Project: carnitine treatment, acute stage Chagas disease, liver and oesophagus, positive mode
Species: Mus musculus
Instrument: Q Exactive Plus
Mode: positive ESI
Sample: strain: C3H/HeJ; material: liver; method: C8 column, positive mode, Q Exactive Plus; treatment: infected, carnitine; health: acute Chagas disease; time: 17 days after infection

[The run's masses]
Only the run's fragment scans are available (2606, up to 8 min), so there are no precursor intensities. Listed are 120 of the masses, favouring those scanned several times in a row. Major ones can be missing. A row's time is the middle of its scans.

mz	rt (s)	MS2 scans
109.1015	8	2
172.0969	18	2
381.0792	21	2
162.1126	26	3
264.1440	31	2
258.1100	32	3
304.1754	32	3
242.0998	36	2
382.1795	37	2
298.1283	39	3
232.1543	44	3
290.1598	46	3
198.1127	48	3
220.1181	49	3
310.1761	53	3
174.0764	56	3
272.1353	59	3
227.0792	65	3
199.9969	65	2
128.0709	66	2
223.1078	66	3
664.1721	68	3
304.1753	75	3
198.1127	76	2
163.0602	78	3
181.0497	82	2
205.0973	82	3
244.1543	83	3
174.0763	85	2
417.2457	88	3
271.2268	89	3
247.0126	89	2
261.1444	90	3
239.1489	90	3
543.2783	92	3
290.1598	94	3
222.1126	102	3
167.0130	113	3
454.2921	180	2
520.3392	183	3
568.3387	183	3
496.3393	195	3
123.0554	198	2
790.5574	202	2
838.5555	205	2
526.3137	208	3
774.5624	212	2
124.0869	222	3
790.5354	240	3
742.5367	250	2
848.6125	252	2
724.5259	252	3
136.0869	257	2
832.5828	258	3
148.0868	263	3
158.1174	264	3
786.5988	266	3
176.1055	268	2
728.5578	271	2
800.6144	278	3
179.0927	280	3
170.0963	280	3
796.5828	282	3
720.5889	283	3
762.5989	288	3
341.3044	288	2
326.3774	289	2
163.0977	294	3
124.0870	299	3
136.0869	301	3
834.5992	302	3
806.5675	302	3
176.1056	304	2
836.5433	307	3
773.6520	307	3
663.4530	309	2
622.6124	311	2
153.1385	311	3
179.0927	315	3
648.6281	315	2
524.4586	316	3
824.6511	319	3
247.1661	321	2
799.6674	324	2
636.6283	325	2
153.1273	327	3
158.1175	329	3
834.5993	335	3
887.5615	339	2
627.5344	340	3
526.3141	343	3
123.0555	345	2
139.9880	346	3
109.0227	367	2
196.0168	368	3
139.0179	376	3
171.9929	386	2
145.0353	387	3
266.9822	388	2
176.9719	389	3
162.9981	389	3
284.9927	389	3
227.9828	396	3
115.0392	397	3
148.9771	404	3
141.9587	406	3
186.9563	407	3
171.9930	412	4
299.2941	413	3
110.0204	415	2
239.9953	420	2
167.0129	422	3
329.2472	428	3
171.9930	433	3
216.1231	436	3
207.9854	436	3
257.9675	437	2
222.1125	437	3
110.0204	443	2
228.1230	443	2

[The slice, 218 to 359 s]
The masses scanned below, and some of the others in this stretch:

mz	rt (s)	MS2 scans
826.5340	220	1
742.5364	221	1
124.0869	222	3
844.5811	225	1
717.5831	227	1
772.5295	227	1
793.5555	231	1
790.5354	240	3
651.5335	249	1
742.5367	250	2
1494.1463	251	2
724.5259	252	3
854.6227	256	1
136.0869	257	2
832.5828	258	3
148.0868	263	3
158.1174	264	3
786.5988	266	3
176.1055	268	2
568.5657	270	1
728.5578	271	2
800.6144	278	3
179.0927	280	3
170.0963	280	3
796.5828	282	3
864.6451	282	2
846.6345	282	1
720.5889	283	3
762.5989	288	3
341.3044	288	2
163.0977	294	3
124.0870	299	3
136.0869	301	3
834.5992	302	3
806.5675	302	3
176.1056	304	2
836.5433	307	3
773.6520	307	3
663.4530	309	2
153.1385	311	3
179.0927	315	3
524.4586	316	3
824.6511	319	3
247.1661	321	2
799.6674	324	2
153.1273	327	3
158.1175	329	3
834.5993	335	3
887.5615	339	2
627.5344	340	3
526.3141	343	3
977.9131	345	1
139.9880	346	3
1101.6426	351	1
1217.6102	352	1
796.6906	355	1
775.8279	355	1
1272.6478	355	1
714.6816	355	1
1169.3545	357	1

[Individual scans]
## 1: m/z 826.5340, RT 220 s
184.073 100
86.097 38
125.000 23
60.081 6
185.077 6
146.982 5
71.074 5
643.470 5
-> Ion formula C46H78NNaO8P+; adduct and structure open. Likely class: Glycerophospholipids. This ion alone may not settle the call.
Assigned peaks:
- 146.982: C2H5NaO4P+
- 86.097: C5H12N+
- 60.081: C3H10N+

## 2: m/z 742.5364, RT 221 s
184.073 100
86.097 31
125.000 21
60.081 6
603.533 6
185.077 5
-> Ion formula C41H77NO8P+; adduct and structure open. Likely class: Glycerophospholipids.
Assigned peaks:
- 603.533: C39H71O4+
- 184.073: C5H15NO4P+
- 125.000: C2H6O4P+
- 86.097: C5H12N+
- 60.081: C3H10N+

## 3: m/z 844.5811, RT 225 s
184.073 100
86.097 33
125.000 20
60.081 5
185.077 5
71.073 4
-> Ion formula C47H84NNaO8P+; adduct and structure open. Likely class: Glycerophospholipids. This ion alone may not settle the call.
Assigned peaks:
- 86.097: C5H12N+
- 60.081: C3H10N+

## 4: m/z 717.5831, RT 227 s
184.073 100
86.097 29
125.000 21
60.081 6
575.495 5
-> Small ions: 86.097 C5H12N+, 60.081 C3H10N+. No confident formula. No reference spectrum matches.

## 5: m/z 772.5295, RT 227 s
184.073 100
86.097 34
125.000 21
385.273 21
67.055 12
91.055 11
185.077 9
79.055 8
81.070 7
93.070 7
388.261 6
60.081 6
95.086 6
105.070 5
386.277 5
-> Tentative composition C45H75NO7P+. This ion alone may not settle the call.
Assigned peaks:
- 388.261: C20H39NO4P+
- 184.073: C5H15NO4P+
- 125.000: C2H6O4P+
- 105.070: C8H9+
- 95.086: C7H11+
- 93.070: C7H9+
- 91.055: C7H7+
- 86.097: C5H12N+
- 81.070: C6H9+
- 79.055: C6H7+
- 67.055: C5H7+
- 60.081: C3H10N+

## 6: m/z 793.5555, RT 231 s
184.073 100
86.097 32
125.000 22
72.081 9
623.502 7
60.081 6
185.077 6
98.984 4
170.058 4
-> A weak lead: PE 40:6, C45H78NO8P, [M+H]+. What was isolated is the M+1 isotope of that ion.

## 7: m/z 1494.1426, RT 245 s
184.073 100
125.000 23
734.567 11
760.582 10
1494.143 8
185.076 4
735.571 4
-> A weak lead: PC O-32:0;O, C40H82NO8P, [2M+Na]+. This ion alone may not settle the call.

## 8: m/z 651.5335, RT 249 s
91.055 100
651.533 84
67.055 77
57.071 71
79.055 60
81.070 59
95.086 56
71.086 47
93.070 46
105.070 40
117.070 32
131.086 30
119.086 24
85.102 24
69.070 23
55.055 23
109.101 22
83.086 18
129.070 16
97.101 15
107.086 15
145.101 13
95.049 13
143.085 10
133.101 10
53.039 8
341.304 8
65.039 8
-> Tentative composition C43H71O4+.
Assigned peaks:
- 651.533: precursor
- 145.101: C11H13+
- 143.085: C11H11+
- 133.101: C10H13+
- 131.086: C10H11+
- 129.070: C10H9+
- 119.086: C9H11+
- 117.070: C9H9+
- 109.101: C8H13+
- 107.086: C8H11+
- 105.070: C8H9+
- 97.101: C7H13+
- 95.086: C7H11+
- 95.049: C6H7O+
- 93.070: C7H9+
- 91.055: C7H7+
- 85.102: C6H13+
- 83.086: C6H11+
- 81.070: C6H9+
- 79.055: C6H7+
- 71.086: C5H11+
- 69.070: C5H9+
- 67.055: C5H7+
- 65.039: C5H5+
- 57.071: C4H9+
- 55.055: C4H7+
- 53.039: C4H5+

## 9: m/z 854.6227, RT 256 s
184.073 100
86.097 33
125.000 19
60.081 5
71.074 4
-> Small ions: 86.097 C5H12N+, 60.081 C3H10N+. No confident formula. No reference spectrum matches.

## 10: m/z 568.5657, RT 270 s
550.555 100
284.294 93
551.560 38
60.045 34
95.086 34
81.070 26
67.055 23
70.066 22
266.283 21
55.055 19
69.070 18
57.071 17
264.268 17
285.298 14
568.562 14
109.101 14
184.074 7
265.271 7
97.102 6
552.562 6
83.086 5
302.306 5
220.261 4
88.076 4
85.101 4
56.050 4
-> Probably Cer 36:0;O2, C36H73NO3, as [M+H]+.
Assigned peaks:
- 568.562: precursor
- 550.555: C36H72NO2+
- 302.306: C18H40NO2+
- 284.294: C18H38NO+
- 109.101: C8H13+
- 97.102: C7H13+
- 95.086: C7H11+
- 88.076: C4H10NO+
- 85.101: C6H13+
- 83.086: C6H11+
- 81.070: C6H9+
- 70.066: C4H8N+
- 69.070: C5H9+
- 67.055: C5H7+
- 60.045: C2H6NO+
- 57.071: C4H9+
- 56.050: C3H6N+
- 55.055: C4H7+

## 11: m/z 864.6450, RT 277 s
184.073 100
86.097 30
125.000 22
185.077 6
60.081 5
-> Fragments are those of a phosphatidylcholine. Mass fits PC 42:5, C50H90NO8P, as [M+H]+.
Assigned peaks:
- 184.073: C5H15NO4P+
- 125.000: C2H6O4P+
- 86.097: C5H12N+
- 60.081: C3H10N+

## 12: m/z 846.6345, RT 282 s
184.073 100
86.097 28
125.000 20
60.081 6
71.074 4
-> Appears at about the same time as scan 11, and together they fit one molecule, C50H90NO8P, as [M+H]+ there and [M+H-H2O]+ here. Without that clue: Tentative composition C48H90NNaO7P+. Likely class: Glycerophospholipids. This ion alone may not settle the call.
Assigned peaks:
- 86.097: C5H12N+
- 60.081: C3H10N+

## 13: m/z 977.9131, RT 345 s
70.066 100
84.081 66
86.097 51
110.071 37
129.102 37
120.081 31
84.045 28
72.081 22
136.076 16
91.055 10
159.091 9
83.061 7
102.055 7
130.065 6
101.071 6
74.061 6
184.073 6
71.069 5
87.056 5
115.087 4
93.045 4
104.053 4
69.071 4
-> Small ions: 159.091 C10H11N2+, 130.065 C9H8N+, 120.081 C8H10N+, 110.071 C5H8N3+, 102.055 C4H8NO2+, 101.071 C4H9N2O+, 91.055 C7H7+, 86.097 C5H12N+, 84.081 C5H10N+, 84.045 C4H6NO+, 83.061 C4H7N2+, 74.061 C3H8NO+, 72.081 C4H10N+, 70.066 C4H8N+. Often a marker: 120.081 (phenylalanine immonium), 110.071 (histidine immonium), 84.081 (lysine or pipecolate immonium); isomers are possible. No confident formula. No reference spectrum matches.

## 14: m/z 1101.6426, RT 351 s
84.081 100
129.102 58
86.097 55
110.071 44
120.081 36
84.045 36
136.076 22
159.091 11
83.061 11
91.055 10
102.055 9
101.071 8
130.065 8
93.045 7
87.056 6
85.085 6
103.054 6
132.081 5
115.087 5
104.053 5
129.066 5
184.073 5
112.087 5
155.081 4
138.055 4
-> Small ions: 159.091 C10H11N2+, 132.081 C9H10N+, 130.065 C9H8N+, 120.081 C8H10N+, 110.071 C5H8N3+, 103.054 C8H7+, 102.055 C4H8NO2+, 101.071 C4H9N2O+, 93.045 C5H5N2+, 91.055 C7H7+, 87.056 C3H7N2O+, 86.097 C5H12N+, 84.081 C5H10N+, 84.045 C4H6NO+, 83.061 C4H7N2+. Often a marker: 120.081 (phenylalanine immonium), 110.071 (histidine immonium), 84.081 (lysine or pipecolate immonium); isomers are possible. No confident formula. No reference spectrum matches.

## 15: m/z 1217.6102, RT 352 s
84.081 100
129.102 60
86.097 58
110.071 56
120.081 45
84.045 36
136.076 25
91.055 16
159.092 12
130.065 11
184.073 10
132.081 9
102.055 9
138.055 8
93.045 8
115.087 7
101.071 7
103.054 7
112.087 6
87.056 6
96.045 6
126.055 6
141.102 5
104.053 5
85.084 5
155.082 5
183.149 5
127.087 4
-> Small ions: 159.092 C10H11N2+, 132.081 C9H10N+, 130.065 C9H8N+, 120.081 C8H10N+, 115.087 C5H11N2O+, 112.087 C5H10N3+, 110.071 C5H8N3+, 103.054 C8H7+, 102.055 C4H8NO2+, 101.071 C4H9N2O+, 96.045 C5H6NO+, 93.045 C5H5N2+, 91.055 C7H7+, 87.056 C3H7N2O+, 86.097 C5H12N+, 84.081 C5H10N+, 84.045 C4H6NO+. Often a marker: 120.081 (phenylalanine immonium), 110.071 (histidine immonium), 91.055 (benzyl or tropylium); isomers are possible. No confident formula. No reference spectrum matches.

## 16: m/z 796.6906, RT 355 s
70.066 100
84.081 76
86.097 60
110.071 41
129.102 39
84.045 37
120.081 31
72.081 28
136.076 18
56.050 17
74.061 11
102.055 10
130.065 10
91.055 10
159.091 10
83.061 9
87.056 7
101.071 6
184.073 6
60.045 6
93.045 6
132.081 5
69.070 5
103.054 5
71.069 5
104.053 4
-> Small ions: 159.091 C10H11N2+, 132.081 C9H10N+, 130.065 C9H8N+, 120.081 C8H10N+, 110.071 C5H8N3+, 102.055 C4H8NO2+, 101.071 C4H9N2O+, 93.045 C5H5N2+, 91.055 C7H7+, 87.056 C3H7N2O+, 86.097 C5H12N+, 84.081 C5H10N+, 84.045 C4H6NO+, 83.061 C4H7N2+, 74.061 C3H8NO+, 72.081 C4H10N+, 70.066 C4H8N+, 60.045 C2H6NO+, 56.050 C3H6N+. Often a marker: 120.081 (phenylalanine immonium), 110.071 (histidine immonium), 84.081 (lysine or pipecolate immonium); isomers are possible. No confident formula. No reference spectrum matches.

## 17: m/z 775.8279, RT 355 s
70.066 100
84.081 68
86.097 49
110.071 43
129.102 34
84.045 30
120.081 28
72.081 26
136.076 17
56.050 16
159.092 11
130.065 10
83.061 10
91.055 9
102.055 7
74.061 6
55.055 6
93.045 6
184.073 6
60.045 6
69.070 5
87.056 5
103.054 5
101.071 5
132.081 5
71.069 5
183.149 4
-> Small ions: 159.092 C10H11N2+, 130.065 C9H8N+, 120.081 C8H10N+, 110.071 C5H8N3+, 103.054 C8H7+, 102.055 C4H8NO2+, 101.071 C4H9N2O+, 93.045 C5H5N2+, 91.055 C7H7+, 87.056 C3H7N2O+, 86.097 C5H12N+, 84.081 C5H10N+, 84.045 C4H6NO+, 83.061 C4H7N2+, 74.061 C3H8NO+, 72.081 C4H10N+, 70.066 C4H8N+, 69.070 C5H9+, 60.045 C2H6NO+, 56.050 C3H6N+, 55.055 C4H7+. Often a marker: 120.081 (phenylalanine immonium), 110.071 (histidine immonium), 84.081 (lysine or pipecolate immonium); isomers are possible. No confident formula. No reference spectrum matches.

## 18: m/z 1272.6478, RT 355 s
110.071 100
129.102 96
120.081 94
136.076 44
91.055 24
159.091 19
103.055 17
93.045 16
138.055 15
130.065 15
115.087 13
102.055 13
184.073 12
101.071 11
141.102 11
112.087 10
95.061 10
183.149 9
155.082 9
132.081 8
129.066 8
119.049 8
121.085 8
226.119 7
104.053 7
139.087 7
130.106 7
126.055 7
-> Tentative composition C58H90N13O19+. Likely class: Polypeptides.
Assigned peaks:
- 226.119: C10H16N3O3+
- 183.149: C10H19N2O+
- 159.091: C10H11N2+
- 155.082: C7H11N2O2+
- 141.102: C7H13N2O+
- 139.087: C7H11N2O+
- 138.055: C7H8NO2+
- 136.076: C8H10NO+
- 132.081: C9H10N+
- 130.065: C9H8N+
- 129.102: C6H13N2O+
- 129.066: C5H9N2O2+
- 126.055: C6H8NO2+
- 120.081: C8H10N+
- 119.049: C8H7O+
- 115.087: C5H11N2O+
- 112.087: C5H10N3+
- 110.071: C5H8N3+
- 103.055: C8H7+
- 102.055: C4H8NO2+
- 101.071: C4H9N2O+
- 95.061: C5H7N2+
- 93.045: C5H5N2+
- 91.055: C7H7+

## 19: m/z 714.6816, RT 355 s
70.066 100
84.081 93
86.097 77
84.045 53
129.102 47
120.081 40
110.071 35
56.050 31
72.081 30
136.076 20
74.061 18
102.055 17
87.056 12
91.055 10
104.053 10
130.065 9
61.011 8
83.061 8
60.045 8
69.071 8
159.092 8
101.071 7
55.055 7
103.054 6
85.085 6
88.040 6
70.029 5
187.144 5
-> Small ions: 159.092 C10H11N2+, 130.065 C9H8N+, 120.081 C8H10N+, 110.071 C5H8N3+, 103.054 C8H7+, 102.055 C4H8NO2+, 101.071 C4H9N2O+, 91.055 C7H7+, 88.040 C3H6NO2+, 87.056 C3H7N2O+, 86.097 C5H12N+, 84.081 C5H10N+, 84.045 C4H6NO+, 83.061 C4H7N2+, 74.061 C3H8NO+, 72.081 C4H10N+, 70.066 C4H8N+, 70.029 C3H4NO+, 69.071 C5H9+, 60.045 C2H6NO+, 56.050 C3H6N+, 55.055 C4H7+. Often a marker: 120.081 (phenylalanine immonium), 110.071 (histidine immonium), 86.097 (leucine or isoleucine immonium); isomers are possible. No confident formula. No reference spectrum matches.

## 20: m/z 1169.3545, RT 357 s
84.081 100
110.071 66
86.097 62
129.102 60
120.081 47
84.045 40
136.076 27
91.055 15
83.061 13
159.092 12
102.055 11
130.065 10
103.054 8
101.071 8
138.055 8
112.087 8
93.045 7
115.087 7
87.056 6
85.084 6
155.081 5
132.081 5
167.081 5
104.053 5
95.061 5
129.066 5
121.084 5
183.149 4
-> Small ions: 159.092 C10H11N2+, 132.081 C9H10N+, 130.065 C9H8N+, 120.081 C8H10N+, 115.087 C5H11N2O+, 112.087 C5H10N3+, 110.071 C5H8N3+, 103.054 C8H7+, 102.055 C4H8NO2+, 101.071 C4H9N2O+, 93.045 C5H5N2+, 91.055 C7H7+, 87.056 C3H7N2O+, 86.097 C5H12N+, 84.081 C5H10N+, 84.045 C4H6NO+, 83.061 C4H7N2+. Often a marker: 120.081 (phenylalanine immonium), 110.071 (histidine immonium), 84.081 (lysine or pipecolate immonium); isomers are possible. No confident formula. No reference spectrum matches.

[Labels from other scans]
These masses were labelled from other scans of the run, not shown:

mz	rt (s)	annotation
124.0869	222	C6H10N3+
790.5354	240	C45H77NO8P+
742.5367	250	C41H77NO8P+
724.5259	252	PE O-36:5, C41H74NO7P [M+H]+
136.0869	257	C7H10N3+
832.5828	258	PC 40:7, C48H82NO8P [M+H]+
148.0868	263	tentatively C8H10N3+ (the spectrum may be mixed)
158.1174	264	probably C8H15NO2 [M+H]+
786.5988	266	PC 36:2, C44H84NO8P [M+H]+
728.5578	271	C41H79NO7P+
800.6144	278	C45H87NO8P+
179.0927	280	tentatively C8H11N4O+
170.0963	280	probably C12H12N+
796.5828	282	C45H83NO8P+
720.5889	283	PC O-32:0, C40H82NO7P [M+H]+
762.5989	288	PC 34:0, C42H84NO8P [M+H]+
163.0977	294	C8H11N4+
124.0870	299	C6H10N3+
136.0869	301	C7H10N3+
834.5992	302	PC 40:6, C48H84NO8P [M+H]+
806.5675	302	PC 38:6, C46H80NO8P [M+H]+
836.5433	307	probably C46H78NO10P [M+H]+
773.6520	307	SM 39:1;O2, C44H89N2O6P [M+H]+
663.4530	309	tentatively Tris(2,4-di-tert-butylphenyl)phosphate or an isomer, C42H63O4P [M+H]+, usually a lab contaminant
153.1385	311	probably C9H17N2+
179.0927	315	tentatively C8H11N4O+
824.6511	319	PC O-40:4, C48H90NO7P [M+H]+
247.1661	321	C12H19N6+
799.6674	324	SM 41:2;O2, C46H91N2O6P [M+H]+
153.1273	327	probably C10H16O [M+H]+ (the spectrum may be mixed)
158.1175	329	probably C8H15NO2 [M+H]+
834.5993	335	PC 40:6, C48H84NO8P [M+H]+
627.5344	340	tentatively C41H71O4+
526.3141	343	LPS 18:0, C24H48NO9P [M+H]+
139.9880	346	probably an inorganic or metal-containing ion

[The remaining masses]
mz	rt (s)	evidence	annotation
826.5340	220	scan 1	probably C46H78NNaO8P+
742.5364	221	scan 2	C41H77NO8P+
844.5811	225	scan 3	probably C47H84NNaO8P+
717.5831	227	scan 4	unlabelled
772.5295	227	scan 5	tentatively C45H75NO7P+
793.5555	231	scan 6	perhaps an isotope peak of C45H79NO8P+
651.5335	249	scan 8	tentatively C43H71O4+
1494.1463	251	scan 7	tentatively PC O-32:0;O, C40H82NO8P [2M+Na]+
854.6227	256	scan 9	unlabelled
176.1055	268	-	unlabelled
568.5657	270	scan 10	likely Cer 36:0;O2, C36H73NO3 [M+H]+
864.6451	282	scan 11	PC 42:5, C50H90NO8P [M+H]+
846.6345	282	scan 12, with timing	tentatively C48H90NNaO7P+, though it may just be [M+H-H2O]+ of the molecule that gives 864.6451 (PC 42:5)
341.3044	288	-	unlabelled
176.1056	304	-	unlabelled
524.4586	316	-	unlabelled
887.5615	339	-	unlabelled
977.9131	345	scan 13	unlabelled
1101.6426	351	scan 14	unlabelled
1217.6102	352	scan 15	unlabelled
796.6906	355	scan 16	unlabelled
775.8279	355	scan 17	unlabelled
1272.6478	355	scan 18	tentatively C58H90N13O19+
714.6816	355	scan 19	unlabelled
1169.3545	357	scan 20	unlabelled